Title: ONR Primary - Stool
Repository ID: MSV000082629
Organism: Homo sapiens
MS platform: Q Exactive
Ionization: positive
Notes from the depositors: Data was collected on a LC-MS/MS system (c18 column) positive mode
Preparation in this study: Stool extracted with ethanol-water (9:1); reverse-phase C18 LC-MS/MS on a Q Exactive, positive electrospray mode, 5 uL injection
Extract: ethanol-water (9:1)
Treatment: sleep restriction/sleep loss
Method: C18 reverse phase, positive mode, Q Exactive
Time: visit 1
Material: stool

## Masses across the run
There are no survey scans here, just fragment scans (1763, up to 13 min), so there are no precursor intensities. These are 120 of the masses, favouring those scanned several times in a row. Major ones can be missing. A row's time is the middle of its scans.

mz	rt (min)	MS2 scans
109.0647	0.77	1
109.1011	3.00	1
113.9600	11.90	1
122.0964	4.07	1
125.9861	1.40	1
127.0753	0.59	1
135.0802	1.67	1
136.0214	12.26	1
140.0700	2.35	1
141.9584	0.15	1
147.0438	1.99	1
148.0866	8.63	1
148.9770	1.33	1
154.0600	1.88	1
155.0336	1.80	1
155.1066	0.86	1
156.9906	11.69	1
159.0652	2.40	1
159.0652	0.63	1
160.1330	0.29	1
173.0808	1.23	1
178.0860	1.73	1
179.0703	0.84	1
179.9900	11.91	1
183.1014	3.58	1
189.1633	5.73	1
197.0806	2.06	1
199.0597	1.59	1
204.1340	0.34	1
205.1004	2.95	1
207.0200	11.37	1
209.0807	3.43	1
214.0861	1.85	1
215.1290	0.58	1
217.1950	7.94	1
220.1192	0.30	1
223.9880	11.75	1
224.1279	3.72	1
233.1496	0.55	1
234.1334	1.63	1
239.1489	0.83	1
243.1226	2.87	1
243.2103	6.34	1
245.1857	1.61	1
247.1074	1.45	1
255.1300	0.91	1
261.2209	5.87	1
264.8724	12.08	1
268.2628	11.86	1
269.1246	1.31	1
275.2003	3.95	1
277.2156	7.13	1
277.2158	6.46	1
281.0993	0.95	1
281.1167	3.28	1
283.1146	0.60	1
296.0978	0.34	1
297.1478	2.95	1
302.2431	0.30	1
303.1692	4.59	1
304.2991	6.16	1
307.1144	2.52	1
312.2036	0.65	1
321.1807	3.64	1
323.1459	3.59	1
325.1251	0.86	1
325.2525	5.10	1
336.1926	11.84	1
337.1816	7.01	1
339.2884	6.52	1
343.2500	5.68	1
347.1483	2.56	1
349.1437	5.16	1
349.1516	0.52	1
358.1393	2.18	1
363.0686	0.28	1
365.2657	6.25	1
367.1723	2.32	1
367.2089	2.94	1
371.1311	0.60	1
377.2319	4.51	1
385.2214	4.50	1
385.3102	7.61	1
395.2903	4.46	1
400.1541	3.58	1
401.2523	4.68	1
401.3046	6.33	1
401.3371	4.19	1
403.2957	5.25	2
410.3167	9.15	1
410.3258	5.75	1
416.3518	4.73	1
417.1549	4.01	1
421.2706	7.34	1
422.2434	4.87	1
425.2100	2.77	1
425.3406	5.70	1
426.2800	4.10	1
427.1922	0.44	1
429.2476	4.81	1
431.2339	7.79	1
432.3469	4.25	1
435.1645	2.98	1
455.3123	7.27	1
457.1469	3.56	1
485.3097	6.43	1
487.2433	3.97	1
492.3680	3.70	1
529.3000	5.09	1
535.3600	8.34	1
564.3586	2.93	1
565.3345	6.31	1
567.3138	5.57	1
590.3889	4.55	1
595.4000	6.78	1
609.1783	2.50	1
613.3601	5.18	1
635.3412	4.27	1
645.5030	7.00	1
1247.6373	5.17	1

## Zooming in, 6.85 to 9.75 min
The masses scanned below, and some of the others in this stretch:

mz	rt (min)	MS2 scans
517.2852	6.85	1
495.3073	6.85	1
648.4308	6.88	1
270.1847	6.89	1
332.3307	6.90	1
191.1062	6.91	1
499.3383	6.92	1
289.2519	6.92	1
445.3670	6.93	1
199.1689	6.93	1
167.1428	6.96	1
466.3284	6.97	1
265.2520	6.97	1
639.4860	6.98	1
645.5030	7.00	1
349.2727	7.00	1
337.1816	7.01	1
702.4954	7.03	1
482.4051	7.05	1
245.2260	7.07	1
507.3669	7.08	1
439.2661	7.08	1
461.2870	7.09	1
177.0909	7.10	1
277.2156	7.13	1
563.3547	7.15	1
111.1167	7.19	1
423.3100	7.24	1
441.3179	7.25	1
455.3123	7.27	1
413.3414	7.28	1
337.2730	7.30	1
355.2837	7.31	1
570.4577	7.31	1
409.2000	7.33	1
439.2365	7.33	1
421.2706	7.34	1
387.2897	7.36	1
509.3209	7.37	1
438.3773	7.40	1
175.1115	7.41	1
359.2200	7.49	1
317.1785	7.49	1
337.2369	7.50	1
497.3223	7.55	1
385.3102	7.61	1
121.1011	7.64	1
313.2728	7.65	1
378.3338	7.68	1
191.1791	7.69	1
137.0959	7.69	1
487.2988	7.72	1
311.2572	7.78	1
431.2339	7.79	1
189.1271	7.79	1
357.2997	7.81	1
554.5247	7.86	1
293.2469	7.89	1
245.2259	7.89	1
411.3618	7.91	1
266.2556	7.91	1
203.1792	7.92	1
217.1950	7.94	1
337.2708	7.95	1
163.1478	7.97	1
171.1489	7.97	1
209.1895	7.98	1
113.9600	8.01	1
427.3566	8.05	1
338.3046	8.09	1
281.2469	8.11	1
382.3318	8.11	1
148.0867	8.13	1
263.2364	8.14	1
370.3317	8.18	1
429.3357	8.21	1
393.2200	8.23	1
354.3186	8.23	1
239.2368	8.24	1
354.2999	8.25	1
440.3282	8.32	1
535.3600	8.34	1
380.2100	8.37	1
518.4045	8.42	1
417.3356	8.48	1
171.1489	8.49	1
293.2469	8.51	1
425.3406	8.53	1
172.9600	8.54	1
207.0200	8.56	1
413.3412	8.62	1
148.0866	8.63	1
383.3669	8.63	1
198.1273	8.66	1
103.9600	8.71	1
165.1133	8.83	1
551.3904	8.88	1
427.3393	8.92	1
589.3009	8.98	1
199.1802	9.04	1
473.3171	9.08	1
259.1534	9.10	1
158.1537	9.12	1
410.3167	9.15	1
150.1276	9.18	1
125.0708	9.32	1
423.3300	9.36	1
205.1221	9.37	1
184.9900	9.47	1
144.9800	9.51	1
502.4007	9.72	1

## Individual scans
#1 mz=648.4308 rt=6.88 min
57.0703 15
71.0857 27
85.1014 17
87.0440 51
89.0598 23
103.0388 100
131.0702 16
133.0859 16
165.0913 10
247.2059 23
Likely formula C33H58O11 ([M+NH4]+, ion C33H62NO11+). Likely class: Phenol ethers.
Assigned peaks: 57.0703: C4H9+ | 71.0857: C5H11+ | 85.1014: C6H13+ | 87.0440: C4H7O2+ | 89.0598: C4H9O2+ | 103.0388: C4H7O3+ | 131.0702: C6H11O3+ | 133.0859: C6H13O3+ | 165.0913: C10H13O2+ | 247.2059: C17H27O+
Candidates for C33H58O11 [M+NH4]+, with the chance of each: CCCCCCCCCc1ccc(OCCOCCOCCOCCOCCOCCOCCOCCOCC(=O)O)cc1 (in silico) (11%) | CCC(C)CCC(CC)c1ccc(OCCOCCOCCOCCOCCOCCOCCOCCOCC(=O)O)cc1 (5%) | not listed (84%)

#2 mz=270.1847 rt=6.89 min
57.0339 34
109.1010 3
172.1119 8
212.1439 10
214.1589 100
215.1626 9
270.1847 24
Likely formula C18H23NO ([M+H]+, ion C18H24NO+).
Assigned peaks: 57.0339: C3H5O+ | 172.1119: C12H14N+ loss of C6H10O | 212.1439: C15H18N+ loss of C3H6O | 214.1589: C15H20N+ loss of C3H4O | 270.1847: C18H24NO+ precursor

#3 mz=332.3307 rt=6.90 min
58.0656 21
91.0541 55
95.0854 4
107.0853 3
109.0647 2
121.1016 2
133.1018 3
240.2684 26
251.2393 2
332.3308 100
Ion formula C23H42N+; adduct and structure open.
Assigned peaks: 58.0656: C3H8N+ | 91.0541: C7H7+ | 95.0854: C7H11+ | 107.0853: C8H11+ | 133.1018: C10H13+ loss of C13H29N | 240.2684: C16H34N+ loss of C7H8 | 332.3308: C23H42N+ precursor

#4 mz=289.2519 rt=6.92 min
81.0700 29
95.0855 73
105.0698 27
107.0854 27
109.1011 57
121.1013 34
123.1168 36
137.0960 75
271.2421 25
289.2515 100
Ion formula C20H33O+; adduct and structure open.
Assigned peaks: 81.0700: C6H9+ | 95.0855: C7H11+ loss of C13H22O | 105.0698: C8H9+ loss of C12H24O | 107.0854: C8H11+ loss of C12H22O | 109.1011: C8H13+ loss of C12H20O | 121.1013: C9H13+ loss of C11H20O | 123.1168: C9H15+ loss of C11H18O | 137.0960: C9H13O+ loss of C11H20 | 271.2421: C20H31+ loss of H2O | 289.2515: C20H33O+ precursor

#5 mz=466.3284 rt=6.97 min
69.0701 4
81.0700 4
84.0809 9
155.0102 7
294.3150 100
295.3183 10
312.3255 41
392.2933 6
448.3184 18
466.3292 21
Likely formula C23H48NO6P ([M+H]+, ion C23H49NO6P+). Likely class: Glycerophospholipids.
Assigned peaks: 69.0701: C5H9+ | 81.0700: C6H9+ | 84.0809: C5H10N+ | 155.0102: C3H8O5P+ | 294.3150: C20H40N+ loss of C3H9O6P | 312.3255: C20H42NO+ loss of C3H7O5P | 392.2933: C20H43NO4P+ loss of C3H6O2 | 448.3184: C23H47NO5P+ loss of H2O | 466.3292: C23H49NO6P+ precursor

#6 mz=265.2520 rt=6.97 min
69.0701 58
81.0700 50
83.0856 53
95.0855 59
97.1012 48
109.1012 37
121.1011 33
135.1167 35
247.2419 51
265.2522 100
Ion formula C18H33O+; adduct and structure open.
Assigned peaks: 69.0701: C5H9+ loss of C13H24O | 81.0700: C6H9+ loss of C12H24O | 83.0856: C6H11+ loss of C12H22O | 95.0855: C7H11+ loss of C11H22O | 97.1012: C7H13+ loss of C11H20O | 109.1012: C8H13+ loss of C10H20O | 121.1011: C9H13+ loss of C9H20O | 135.1167: C10H15+ loss of C8H18O | 247.2419: C18H31+ loss of H2O | 265.2522: C18H33O+ precursor

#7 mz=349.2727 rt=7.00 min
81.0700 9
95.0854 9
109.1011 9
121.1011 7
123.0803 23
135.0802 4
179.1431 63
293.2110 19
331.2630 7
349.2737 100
Ion formula C22H37O3+; adduct and structure open.
Assigned peaks: 81.0700: C6H9+ | 95.0854: C7H11+ | 109.1011: C8H13+ | 121.1011: C9H13+ | 123.0803: C8H11O+ | 135.0802: C9H11O+ | 179.1431: C12H19O+ loss of C10H18O2 | 293.2110: C18H29O3+ loss of C4H8 | 331.2630: C22H35O2+ loss of H2O | 349.2737: C22H37O3+ precursor

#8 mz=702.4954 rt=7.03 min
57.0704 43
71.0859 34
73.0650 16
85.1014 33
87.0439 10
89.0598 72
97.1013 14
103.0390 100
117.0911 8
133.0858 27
[M+NH4]+ of C34H68O13; a weak lead is CCCCCCCCCCCCOCCOCCOCCOCCOCCOCCOCCOCCOCCOCCOCC(=O)O or something close to it.
Assigned peaks: 57.0704: C4H9+ | 71.0859: C5H11+ | 73.0650: C4H9O+ | 85.1014: C6H13+ | 87.0439: C4H7O2+ | 89.0598: C4H9O2+ | 97.1013: C7H13+ | 103.0390: C4H7O3+ | 117.0911: C6H13O2+ | 133.0858: C6H13O3+

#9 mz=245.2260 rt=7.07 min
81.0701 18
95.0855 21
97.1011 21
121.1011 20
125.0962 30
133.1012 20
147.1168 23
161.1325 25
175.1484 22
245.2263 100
Ion formula C18H29+; adduct and structure open.
Assigned peaks: 81.0701: C6H9+ loss of C12H20 | 95.0855: C7H11+ loss of C11H18 | 97.1011: C7H13+ loss of C11H16 | 121.1011: C9H13+ loss of C9H16 | 133.1012: C10H13+ loss of C8H16 | 147.1168: C11H15+ loss of C7H14 | 161.1325: C12H17+ loss of C6H12 | 175.1484: C13H19+ loss of C5H10 | 245.2263: C18H29+ precursor
Candidates for C18H30O [M+H-H2O]+, with the chance of each: octadeca-7,9,12,15-tetraen-6-ol, CCC=CCC=CCC=CC=CC(O)CCCCC (11%) | octadeca-6,10,12,15-tetraen-9-ol, CCC=CCC=CC=CC(O)CC=CCCCCC (6%) | octadeca-4,6,9,12-tetraen-3-ol, CCCCCC=CCC=CCC=CC=CC(O)CC (4%) | not listed (79%)

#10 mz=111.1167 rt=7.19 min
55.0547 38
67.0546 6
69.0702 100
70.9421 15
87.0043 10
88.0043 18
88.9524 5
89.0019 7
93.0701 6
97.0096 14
Ion formula C8H15+; adduct and structure open.
Assigned peaks: 55.0547: C4H7+ loss of C4H8 | 67.0546: C5H7+ loss of C3H8 | 69.0702: C5H9+ loss of C3H6

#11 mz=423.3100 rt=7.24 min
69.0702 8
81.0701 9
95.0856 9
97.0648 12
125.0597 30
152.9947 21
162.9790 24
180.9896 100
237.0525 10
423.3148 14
By mass alone: 125.0597 C7H9O2+, 97.0648 C6H9O+, 95.0856 C7H11+, 81.0701 C6H9+, 69.0702 C5H9+. No formula scored well. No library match.

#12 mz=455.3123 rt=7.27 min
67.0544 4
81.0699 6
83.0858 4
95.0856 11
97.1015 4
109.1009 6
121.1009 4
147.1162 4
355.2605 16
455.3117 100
By mass alone: 147.1162 C11H15+, 121.1009 C9H13+, 109.1009 C8H13+, 97.1015 C7H13+, 95.0856 C7H11+, 83.0858 C6H11+, 81.0699 C6H9+, 67.0544 C5H7+. Ranked ion formulas (unconfirmed): C22H48O7P+ 0.18. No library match.

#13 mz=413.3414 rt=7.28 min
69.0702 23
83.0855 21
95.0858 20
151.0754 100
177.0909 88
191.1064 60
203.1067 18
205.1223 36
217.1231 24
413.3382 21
Ion formula C28H45O2+; adduct and structure open. Likely class: Prenol lipids.
Assigned peaks: 69.0702: C5H9+ | 83.0855: C6H11+ | 95.0858: C7H11+ | 151.0754: C9H11O2+ | 177.0909: C11H13O2+ | 191.1064: C12H15O2+ | 203.1067: C13H15O2+ | 205.1223: C13H17O2+ | 217.1231: C14H17O2+ loss of C14H28 | 413.3382: C28H45O2+ precursor

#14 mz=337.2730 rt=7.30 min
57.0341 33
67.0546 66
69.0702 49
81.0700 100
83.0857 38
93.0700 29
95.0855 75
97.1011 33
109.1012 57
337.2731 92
Ion formula C21H37O3+; adduct and structure open.
Assigned peaks: 57.0341: C3H5O+ | 67.0546: C5H7+ | 69.0702: C5H9+ | 81.0700: C6H9+ | 83.0857: C6H11+ | 93.0700: C7H9+ | 95.0855: C7H11+ | 97.1011: C7H13+ | 109.1012: C8H13+ | 337.2731: C21H37O3+ precursor

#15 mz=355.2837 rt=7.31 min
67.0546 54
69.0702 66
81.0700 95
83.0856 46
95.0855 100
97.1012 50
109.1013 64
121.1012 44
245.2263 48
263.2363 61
Likely formula C21H38O4 ([M+H]+, ion C21H39O4+). Likely class: Fatty Acyls.
Assigned peaks: 67.0546: C5H7+ | 69.0702: C5H9+ | 81.0700: C6H9+ | 83.0856: C6H11+ | 95.0855: C7H11+ | 97.1012: C7H13+ | 109.1013: C8H13+ | 121.1012: C9H13+ | 245.2263: C18H29+ | 263.2363: C18H31O+ loss of C3H8O3

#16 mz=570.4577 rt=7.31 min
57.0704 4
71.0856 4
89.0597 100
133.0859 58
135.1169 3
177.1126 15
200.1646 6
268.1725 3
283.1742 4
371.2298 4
Likely formula C29H60O9 ([M+NH4]+, ion C29H64NO9+).
Assigned peaks: 57.0704: C4H9+ | 71.0856: C5H11+ | 89.0597: C4H9O2+ | 133.0859: C6H13O3+ | 177.1126: C8H17O4+ | 200.1646: C11H22NO2+
Candidates for C29H60O9 [M+NH4]+, with the chance of each: CCCCCCCCCCCC(C)OCCOCCOCCOCCOCCOCCOCCOCCO (26%) | CCCCCCCCCCCCCOCCOCCOCCOCCOCCOCCOCCOCCO (14%) | CCCCCCCCCCC(CC)OCCOCCOCCOCCOCCOCCOCCOCCO (in silico) (4%) | CCCCCCC(CCCCCC)OCCOCCOCCOCCOCCOCCOCCOCCO (in silico) (3%) | not listed (53%)

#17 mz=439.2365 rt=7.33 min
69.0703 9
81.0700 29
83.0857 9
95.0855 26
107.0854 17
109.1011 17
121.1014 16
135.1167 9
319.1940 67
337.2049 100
By mass alone: 135.1167 C10H15+, 121.1014 C9H13+, 109.1011 C8H13+, 107.0854 C8H11+, 95.0855 C7H11+, 83.0857 C6H11+, 81.0700 C6H9+, 69.0703 C5H9+. Ranked ion formulas (unconfirmed): C29H31N2O2+ 0.38; C21H35N4O4S+ 0.28; C20H41O6P2+ 0.27. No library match.

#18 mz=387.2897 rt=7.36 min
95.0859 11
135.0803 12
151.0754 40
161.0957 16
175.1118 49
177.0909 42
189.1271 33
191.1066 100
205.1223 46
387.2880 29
Best ion formula, uncertain: C25H39O3+.
Assigned peaks: 95.0859: C7H11+ | 135.0803: C9H11O+ | 151.0754: C9H11O2+ | 161.0957: C11H13O+ | 175.1118: C12H15O+ | 177.0909: C11H13O2+ | 189.1271: C13H17O+ loss of C12H22O2 | 191.1066: C12H15O2+ loss of C13H24O | 205.1223: C13H17O2+ loss of C12H22O | 387.2880: C25H39O3+ precursor

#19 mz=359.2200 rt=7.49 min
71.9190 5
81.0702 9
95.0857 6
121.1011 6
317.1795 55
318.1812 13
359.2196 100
Ion formula C20H32NaO4+; adduct and structure open. Another ion of the same compound would help confirm this.

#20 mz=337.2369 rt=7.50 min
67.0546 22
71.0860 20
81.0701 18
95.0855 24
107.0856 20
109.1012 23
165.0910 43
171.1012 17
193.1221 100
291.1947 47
A weak lead: FA 18:4;O2 ethyl ester, C20H32O4, [M+H]+.
Assigned peaks: 67.0546: C5H7+ | 71.0860: C5H11+ | 81.0701: C6H9+ | 95.0855: C7H11+ | 107.0856: C8H11+ | 109.1012: C8H13+ | 165.0910: C10H13O2+ loss of C10H20O2 | 171.1012: C9H15O3+ loss of C11H18O | 193.1221: C12H17O2+ loss of C8H16O2 | 291.1947: C18H27O3+ loss of C2H6O

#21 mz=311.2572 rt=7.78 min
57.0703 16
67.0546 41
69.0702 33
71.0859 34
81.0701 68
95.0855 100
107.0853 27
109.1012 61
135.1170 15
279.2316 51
Ion formula C19H35O3+; adduct and structure open.
Assigned peaks: 57.0703: C4H9+ | 67.0546: C5H7+ | 69.0702: C5H9+ | 71.0859: C5H11+ | 81.0701: C6H9+ | 95.0855: C7H11+ | 107.0853: C8H11+ | 109.1012: C8H13+ | 135.1170: C10H15+ loss of C9H20O3 | 279.2316: C18H31O2+ loss of CH4O

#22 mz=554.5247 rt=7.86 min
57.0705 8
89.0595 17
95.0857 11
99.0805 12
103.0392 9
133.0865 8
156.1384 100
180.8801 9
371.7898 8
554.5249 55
By mass alone: 156.1384 C9H18NO+, 133.0865 C6H13O3+, 103.0392 C4H7O3+, 99.0805 C6H11O+, 95.0857 C7H11+, 89.0595 C4H9O2+, 57.0705 C4H9+. Ranked ion formulas (unconfirmed): C33H68N3O3+ 0.21. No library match.

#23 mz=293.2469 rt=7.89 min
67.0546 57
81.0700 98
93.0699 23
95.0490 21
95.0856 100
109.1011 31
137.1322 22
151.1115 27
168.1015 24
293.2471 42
A weak lead: FA 18:3 methyl ester, C19H32O2, [M+H]+.
Assigned peaks: 67.0546: C5H7+ | 81.0700: C6H9+ | 93.0699: C7H9+ | 95.0490: C6H7O+ loss of C13H26O | 95.0856: C7H11+ loss of C12H22O2 | 109.1011: C8H13+ loss of C11H20O2 | 137.1322: C10H17+ loss of C9H16O2 | 151.1115: C10H15O+ loss of C9H18O | 293.2471: C19H33O2+ precursor

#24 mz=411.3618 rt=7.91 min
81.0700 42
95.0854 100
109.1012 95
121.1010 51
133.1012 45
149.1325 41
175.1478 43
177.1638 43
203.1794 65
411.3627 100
Ion formula C29H47O+; adduct and structure open.
Assigned peaks: 81.0700: C6H9+ | 95.0854: C7H11+ | 109.1012: C8H13+ | 121.1010: C9H13+ | 133.1012: C10H13+ | 149.1325: C11H17+ | 175.1478: C13H19+ | 177.1638: C13H21+ | 203.1794: C15H23+ | 411.3627: C29H47O+ precursor

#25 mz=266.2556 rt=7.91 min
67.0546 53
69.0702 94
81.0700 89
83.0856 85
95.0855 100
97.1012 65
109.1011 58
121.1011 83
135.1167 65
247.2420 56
A weak lead: FA 18:1, C18H34O2, [M+H-H2O]+. The selected precursor is its M+1 isotope peak.

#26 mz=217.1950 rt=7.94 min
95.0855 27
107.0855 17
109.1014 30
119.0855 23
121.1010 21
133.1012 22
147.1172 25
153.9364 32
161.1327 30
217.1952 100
Ion formula C16H25+; adduct and structure open.
Assigned peaks: 95.0855: C7H11+ loss of C9H14 | 107.0855: C8H11+ loss of C8H14 | 109.1014: C8H13+ loss of C8H12 | 119.0855: C9H11+ loss of C7H14 | 121.1010: C9H13+ loss of C7H12 | 133.1012: C10H13+ loss of C6H12 | 147.1172: C11H15+ loss of C5H10 | 161.1327: C12H17+ loss of C4H8 | 217.1952: C16H25+ precursor

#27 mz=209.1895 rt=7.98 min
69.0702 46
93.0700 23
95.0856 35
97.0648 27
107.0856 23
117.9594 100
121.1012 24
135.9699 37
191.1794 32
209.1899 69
Ion formula C14H25O+; adduct and structure open.
Assigned peaks: 69.0702: C5H9+ loss of C9H16O | 93.0700: C7H9+ loss of C7H16O | 95.0856: C7H11+ loss of C7H14O | 97.0648: C6H9O+ loss of C8H16 | 107.0856: C8H11+ loss of C6H14O | 121.1012: C9H13+ loss of C5H12O | 191.1794: C14H23+ loss of H2O | 209.1899: C14H25O+ precursor

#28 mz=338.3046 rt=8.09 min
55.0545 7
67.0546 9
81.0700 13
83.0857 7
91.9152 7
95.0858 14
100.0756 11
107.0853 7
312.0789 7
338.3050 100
Ion formula C21H40NO2+; adduct and structure open.
Assigned peaks: 55.0545: C4H7+ | 67.0546: C5H7+ | 81.0700: C6H9+ | 83.0857: C6H11+ | 95.0858: C7H11+ | 100.0756: C5H10NO+ | 107.0853: C8H11+ | 338.3050: C21H40NO2+ precursor

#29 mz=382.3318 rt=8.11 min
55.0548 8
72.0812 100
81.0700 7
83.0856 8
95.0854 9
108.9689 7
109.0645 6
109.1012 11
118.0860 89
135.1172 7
A weak lead: FA 18:1 amide of valine, C23H43NO3, [M+H]+.
Assigned peaks: 55.0548: C4H7+ | 72.0812: C4H10N+ | 81.0700: C6H9+ | 83.0856: C6H11+ | 95.0854: C7H11+ | 109.0645: C7H9O+ | 109.1012: C8H13+ | 118.0860: C5H12NO2+ | 135.1172: C10H15+

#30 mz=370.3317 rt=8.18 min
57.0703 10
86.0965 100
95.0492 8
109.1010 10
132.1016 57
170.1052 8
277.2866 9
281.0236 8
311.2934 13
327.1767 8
Likely formula C22H43NO3 ([M+H]+, ion C22H44NO3+).
Assigned peaks: 57.0703: C4H9+ | 86.0965: C5H12N+ | 95.0492: C6H7O+ | 109.1010: C8H13+ | 132.1016: C6H14NO2+ | 311.2934: C20H39O2+ loss of C2H5NO

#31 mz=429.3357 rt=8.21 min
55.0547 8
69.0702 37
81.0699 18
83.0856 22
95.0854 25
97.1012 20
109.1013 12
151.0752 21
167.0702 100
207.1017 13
Ion formula C28H45O3+; adduct and structure open.
Assigned peaks: 55.0547: C4H7+ | 69.0702: C5H9+ | 81.0699: C6H9+ | 83.0856: C6H11+ | 95.0854: C7H11+ | 97.1012: C7H13+ | 109.1013: C8H13+ | 151.0752: C9H11O2+ | 167.0702: C9H11O3+ | 207.1017: C12H15O3+

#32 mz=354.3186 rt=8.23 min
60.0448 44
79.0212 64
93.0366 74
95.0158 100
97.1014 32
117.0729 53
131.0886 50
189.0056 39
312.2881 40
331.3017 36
By mass alone: 97.1014 C7H13+, 60.0448 C2H6NO+. No formula scored well. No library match.

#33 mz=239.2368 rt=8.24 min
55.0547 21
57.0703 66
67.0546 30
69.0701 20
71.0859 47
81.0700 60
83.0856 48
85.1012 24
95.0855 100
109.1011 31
Ion formula C16H31O+; adduct and structure open.
Assigned peaks: 55.0547: C4H7+ loss of C12H24O | 57.0703: C4H9+ loss of C12H22O | 67.0546: C5H7+ loss of C11H24O | 69.0701: C5H9+ loss of C11H22O | 71.0859: C5H11+ loss of C11H20O | 81.0700: C6H9+ loss of C10H22O | 83.0856: C6H11+ loss of C10H20O | 85.1012: C6H13+ loss of C10H18O | 95.0855: C7H11+ loss of C9H20O | 109.1011: C8H13+ loss of C8H18O

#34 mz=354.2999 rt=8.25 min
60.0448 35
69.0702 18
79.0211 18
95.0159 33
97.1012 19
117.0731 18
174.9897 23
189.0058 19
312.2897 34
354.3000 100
Precursor loses C2H2O to 312.2897. By mass alone: 97.1012 C7H13+, 69.0702 C5H9+, 60.0448 C2H6NO+. No formula scored well. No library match.

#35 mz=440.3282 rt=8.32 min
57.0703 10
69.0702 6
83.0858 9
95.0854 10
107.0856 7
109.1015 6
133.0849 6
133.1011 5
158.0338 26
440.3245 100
By mass alone: 133.1011 C10H13+, 109.1015 C8H13+, 107.0856 C8H11+, 95.0854 C7H11+, 83.0858 C6H11+, 69.0702 C5H9+, 57.0703 C4H9+. No formula scored well. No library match.

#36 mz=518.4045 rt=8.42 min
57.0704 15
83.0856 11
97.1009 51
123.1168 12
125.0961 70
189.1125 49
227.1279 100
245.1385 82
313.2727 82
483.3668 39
Ion formula C28H56NO7+; adduct and structure open.
Assigned peaks: 57.0704: C4H9+ | 83.0856: C6H11+ | 97.1009: C7H13+ | 123.1168: C9H15+ | 125.0961: C8H13O+ | 189.1125: C9H17O4+ | 227.1279: C12H19O4+ | 245.1385: C12H21O5+ | 313.2727: C19H37O3+ | 483.3668: C28H51O6+ loss of H2O + NH3

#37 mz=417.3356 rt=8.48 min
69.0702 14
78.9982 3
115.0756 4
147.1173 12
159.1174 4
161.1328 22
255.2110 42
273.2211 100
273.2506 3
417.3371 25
[M+H]+ of Tigogenin (C27H44O3); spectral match. CC1CCC2(OC1)OC1CC3C4CCC5CC(O)CCC5(C)C4CCC3(C)C1C2C No standard was run, so an isomer is possible.
Assigned peaks: 69.0702: C5H9+ | 115.0756: C6H11O2+ | 147.1173: C11H15+ | 159.1174: C12H15+ | 161.1328: C12H17+ | 255.2110: C19H27+ loss of C8H18O3 | 273.2211: C19H29O+ loss of C8H16O2 | 417.3371: C27H45O3+ precursor

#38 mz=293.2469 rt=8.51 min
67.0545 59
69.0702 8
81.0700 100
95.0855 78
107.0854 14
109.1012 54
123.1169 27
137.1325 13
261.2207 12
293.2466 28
Probably FA 18:3 methyl ester, C19H32O2, as [M+H]+.
Assigned peaks: 67.0545: C5H7+ | 69.0702: C5H9+ | 81.0700: C6H9+ | 95.0855: C7H11+ loss of C12H22O2 | 107.0854: C8H11+ loss of C11H22O2 | 109.1012: C8H13+ loss of C11H20O2 | 123.1169: C9H15+ loss of C10H18O2 | 137.1325: C10H17+ loss of C9H16O2 | 261.2207: C18H29O+ loss of CH4O | 293.2466: C19H33O2+ precursor

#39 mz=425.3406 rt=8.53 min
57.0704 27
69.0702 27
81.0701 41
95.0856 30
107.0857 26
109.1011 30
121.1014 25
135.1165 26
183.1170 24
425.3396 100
Ion formula C29H45O2+; adduct and structure open. Likely class: Steroids and steroid derivatives.
Assigned peaks: 57.0704: C4H9+ | 69.0702: C5H9+ | 81.0701: C6H9+ | 95.0856: C7H11+ | 107.0857: C8H11+ | 109.1011: C8H13+ | 121.1014: C9H13+ | 135.1165: C10H15+ | 183.1170: C14H15+ | 425.3396: C29H45O2+ precursor

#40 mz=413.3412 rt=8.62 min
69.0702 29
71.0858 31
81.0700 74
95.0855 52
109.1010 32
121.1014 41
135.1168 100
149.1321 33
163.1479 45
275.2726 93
Ion formula C28H45O2+; adduct and structure open.
Assigned peaks: 69.0702: C5H9+ | 71.0858: C5H11+ | 81.0700: C6H9+ | 95.0855: C7H11+ | 109.1010: C8H13+ | 121.1014: C9H13+ | 135.1168: C10H15+ | 149.1321: C11H17+ | 163.1479: C12H19+ | 275.2726: C20H35+ loss of C8H10O2

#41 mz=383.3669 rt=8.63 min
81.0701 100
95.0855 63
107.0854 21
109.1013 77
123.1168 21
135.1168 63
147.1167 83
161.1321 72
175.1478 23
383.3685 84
Ion formula C28H47+; adduct and structure open. Likely class: Steroids and steroid derivatives.
Assigned peaks: 81.0701: C6H9+ | 95.0855: C7H11+ | 107.0854: C8H11+ | 109.1013: C8H13+ | 123.1168: C9H15+ | 135.1168: C10H15+ | 147.1167: C11H15+ | 161.1321: C12H17+ | 175.1478: C13H19+ | 383.3685: C28H47+ precursor

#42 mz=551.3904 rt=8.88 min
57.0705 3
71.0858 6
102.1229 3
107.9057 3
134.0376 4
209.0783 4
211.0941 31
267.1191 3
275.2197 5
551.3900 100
By mass alone: 71.0858 C5H11+, 57.0705 C4H9+. No formula scored well. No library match.

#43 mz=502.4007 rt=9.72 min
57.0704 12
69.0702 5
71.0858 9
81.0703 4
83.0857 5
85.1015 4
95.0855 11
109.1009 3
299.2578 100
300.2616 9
By mass alone: 95.0855 C7H11+, 71.0858 C5H11+, 57.0704 C4H9+. Ranked ion formulas (unconfirmed): C28H57NO4P+ 0.42. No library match.

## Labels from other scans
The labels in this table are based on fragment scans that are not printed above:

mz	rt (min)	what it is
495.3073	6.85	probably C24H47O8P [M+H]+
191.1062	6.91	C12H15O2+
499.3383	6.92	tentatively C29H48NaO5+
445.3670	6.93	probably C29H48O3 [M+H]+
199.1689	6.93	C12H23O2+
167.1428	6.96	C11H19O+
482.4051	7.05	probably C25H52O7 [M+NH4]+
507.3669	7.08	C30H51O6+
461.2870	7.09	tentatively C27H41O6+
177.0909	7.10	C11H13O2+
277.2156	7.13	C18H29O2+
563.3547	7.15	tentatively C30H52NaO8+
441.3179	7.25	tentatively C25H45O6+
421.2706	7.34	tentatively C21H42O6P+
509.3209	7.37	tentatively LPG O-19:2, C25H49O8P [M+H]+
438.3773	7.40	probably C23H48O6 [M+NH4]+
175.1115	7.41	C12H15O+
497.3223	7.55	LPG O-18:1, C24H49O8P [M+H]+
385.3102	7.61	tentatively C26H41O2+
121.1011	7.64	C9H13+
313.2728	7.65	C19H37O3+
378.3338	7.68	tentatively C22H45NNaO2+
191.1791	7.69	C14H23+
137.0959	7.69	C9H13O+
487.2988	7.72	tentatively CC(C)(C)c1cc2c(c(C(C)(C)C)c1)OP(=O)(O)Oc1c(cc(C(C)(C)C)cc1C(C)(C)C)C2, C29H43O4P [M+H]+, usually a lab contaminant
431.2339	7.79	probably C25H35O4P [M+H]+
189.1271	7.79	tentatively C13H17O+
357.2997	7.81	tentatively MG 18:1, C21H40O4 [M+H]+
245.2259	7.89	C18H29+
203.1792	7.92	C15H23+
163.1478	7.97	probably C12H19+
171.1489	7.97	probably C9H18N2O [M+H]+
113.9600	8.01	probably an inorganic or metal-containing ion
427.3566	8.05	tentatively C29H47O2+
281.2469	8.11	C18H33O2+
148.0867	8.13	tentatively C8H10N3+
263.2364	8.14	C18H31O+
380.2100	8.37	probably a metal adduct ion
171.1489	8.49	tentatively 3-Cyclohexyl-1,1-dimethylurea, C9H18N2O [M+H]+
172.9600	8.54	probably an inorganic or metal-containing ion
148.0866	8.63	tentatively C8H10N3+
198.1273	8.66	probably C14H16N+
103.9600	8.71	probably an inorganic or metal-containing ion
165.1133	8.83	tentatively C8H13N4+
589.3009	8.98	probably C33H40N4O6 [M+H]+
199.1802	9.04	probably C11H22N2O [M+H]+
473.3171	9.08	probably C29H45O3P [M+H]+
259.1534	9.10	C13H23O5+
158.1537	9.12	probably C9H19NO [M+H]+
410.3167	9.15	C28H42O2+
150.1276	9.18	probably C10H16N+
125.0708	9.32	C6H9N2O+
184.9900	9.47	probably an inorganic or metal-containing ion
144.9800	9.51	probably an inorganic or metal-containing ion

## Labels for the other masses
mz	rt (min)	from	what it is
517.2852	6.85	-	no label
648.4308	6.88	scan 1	probably C33H58O11 [M+NH4]+
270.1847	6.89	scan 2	probably C18H23NO [M+H]+
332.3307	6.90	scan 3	C23H42N+
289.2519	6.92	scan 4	C20H33O+
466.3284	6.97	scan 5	probably C23H48NO6P [M+H]+
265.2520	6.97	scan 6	C18H33O+
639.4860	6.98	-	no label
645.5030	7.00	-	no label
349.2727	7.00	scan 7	C22H37O3+
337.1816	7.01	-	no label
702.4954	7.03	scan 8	tentatively CCCCCCCCCCCCOCCOCCOCCOCCOCCOCCOCCOCCOCCOCCOCC(=O)O or an isomer, C34H68O13 [M+NH4]+, usually a lab contaminant
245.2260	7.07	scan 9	C18H29+
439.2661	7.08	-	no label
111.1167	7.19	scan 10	C8H15+
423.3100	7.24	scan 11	no label
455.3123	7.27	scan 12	no label
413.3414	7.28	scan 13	C28H45O2+
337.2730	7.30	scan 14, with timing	probably [M+H-H2O]+ of the molecule that gives 355.2837 (C21H38O4)
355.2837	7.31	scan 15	probably C21H38O4 [M+H]+
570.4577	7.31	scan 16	probably C29H60O9 [M+NH4]+
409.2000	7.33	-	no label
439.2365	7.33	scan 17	no label
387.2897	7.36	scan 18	tentatively C25H39O3+
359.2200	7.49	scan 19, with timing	probably [M+Na]+ of the molecule that gives 337.2369 (tentatively FA 18:4;O2 ethyl ester)
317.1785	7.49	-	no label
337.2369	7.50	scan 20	tentatively FA 18:4;O2 ethyl ester, C20H32O4 [M+H]+
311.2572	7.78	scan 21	C19H35O3+
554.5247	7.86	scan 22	no label
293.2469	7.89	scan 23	tentatively FA 18:3 methyl ester, C19H32O2 [M+H]+
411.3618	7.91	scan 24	C29H47O+
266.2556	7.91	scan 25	perhaps an isotope peak of C18H33O+
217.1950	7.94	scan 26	C16H25+
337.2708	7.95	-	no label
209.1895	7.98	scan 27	C14H25O+
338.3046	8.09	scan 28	C21H40NO2+
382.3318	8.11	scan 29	tentatively FA 18:1 amide of valine, C23H43NO3 [M+H]+
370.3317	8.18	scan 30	probably C22H43NO3 [M+H]+
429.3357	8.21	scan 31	C28H45O3+
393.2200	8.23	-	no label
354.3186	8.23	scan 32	no label
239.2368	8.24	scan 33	C16H31O+
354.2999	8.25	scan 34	no label
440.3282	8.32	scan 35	no label
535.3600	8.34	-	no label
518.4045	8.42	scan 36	C28H56NO7+
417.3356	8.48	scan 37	putatively Tigogenin, C27H44O3 [M+H]+
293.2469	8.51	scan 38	likely FA 18:3 methyl ester, C19H32O2 [M+H]+
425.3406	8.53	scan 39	C29H45O2+
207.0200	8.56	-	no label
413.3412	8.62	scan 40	C28H45O2+
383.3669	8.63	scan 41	C28H47+
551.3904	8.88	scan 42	no label
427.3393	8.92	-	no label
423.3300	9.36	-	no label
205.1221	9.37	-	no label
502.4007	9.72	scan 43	no label

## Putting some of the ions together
- At 7.31 min, 2 masses probably come from one molecule, C21H38O4: 355.2837 [M+H]+ and 337.2730 [M+H-H2O]+.
- At 7.50 min, 2 masses probably come from one molecule, tentatively FA 18:4;O2 ethyl ester (C20H32O4): 337.2369 [M+H]+ and 359.2200 [M+Na]+.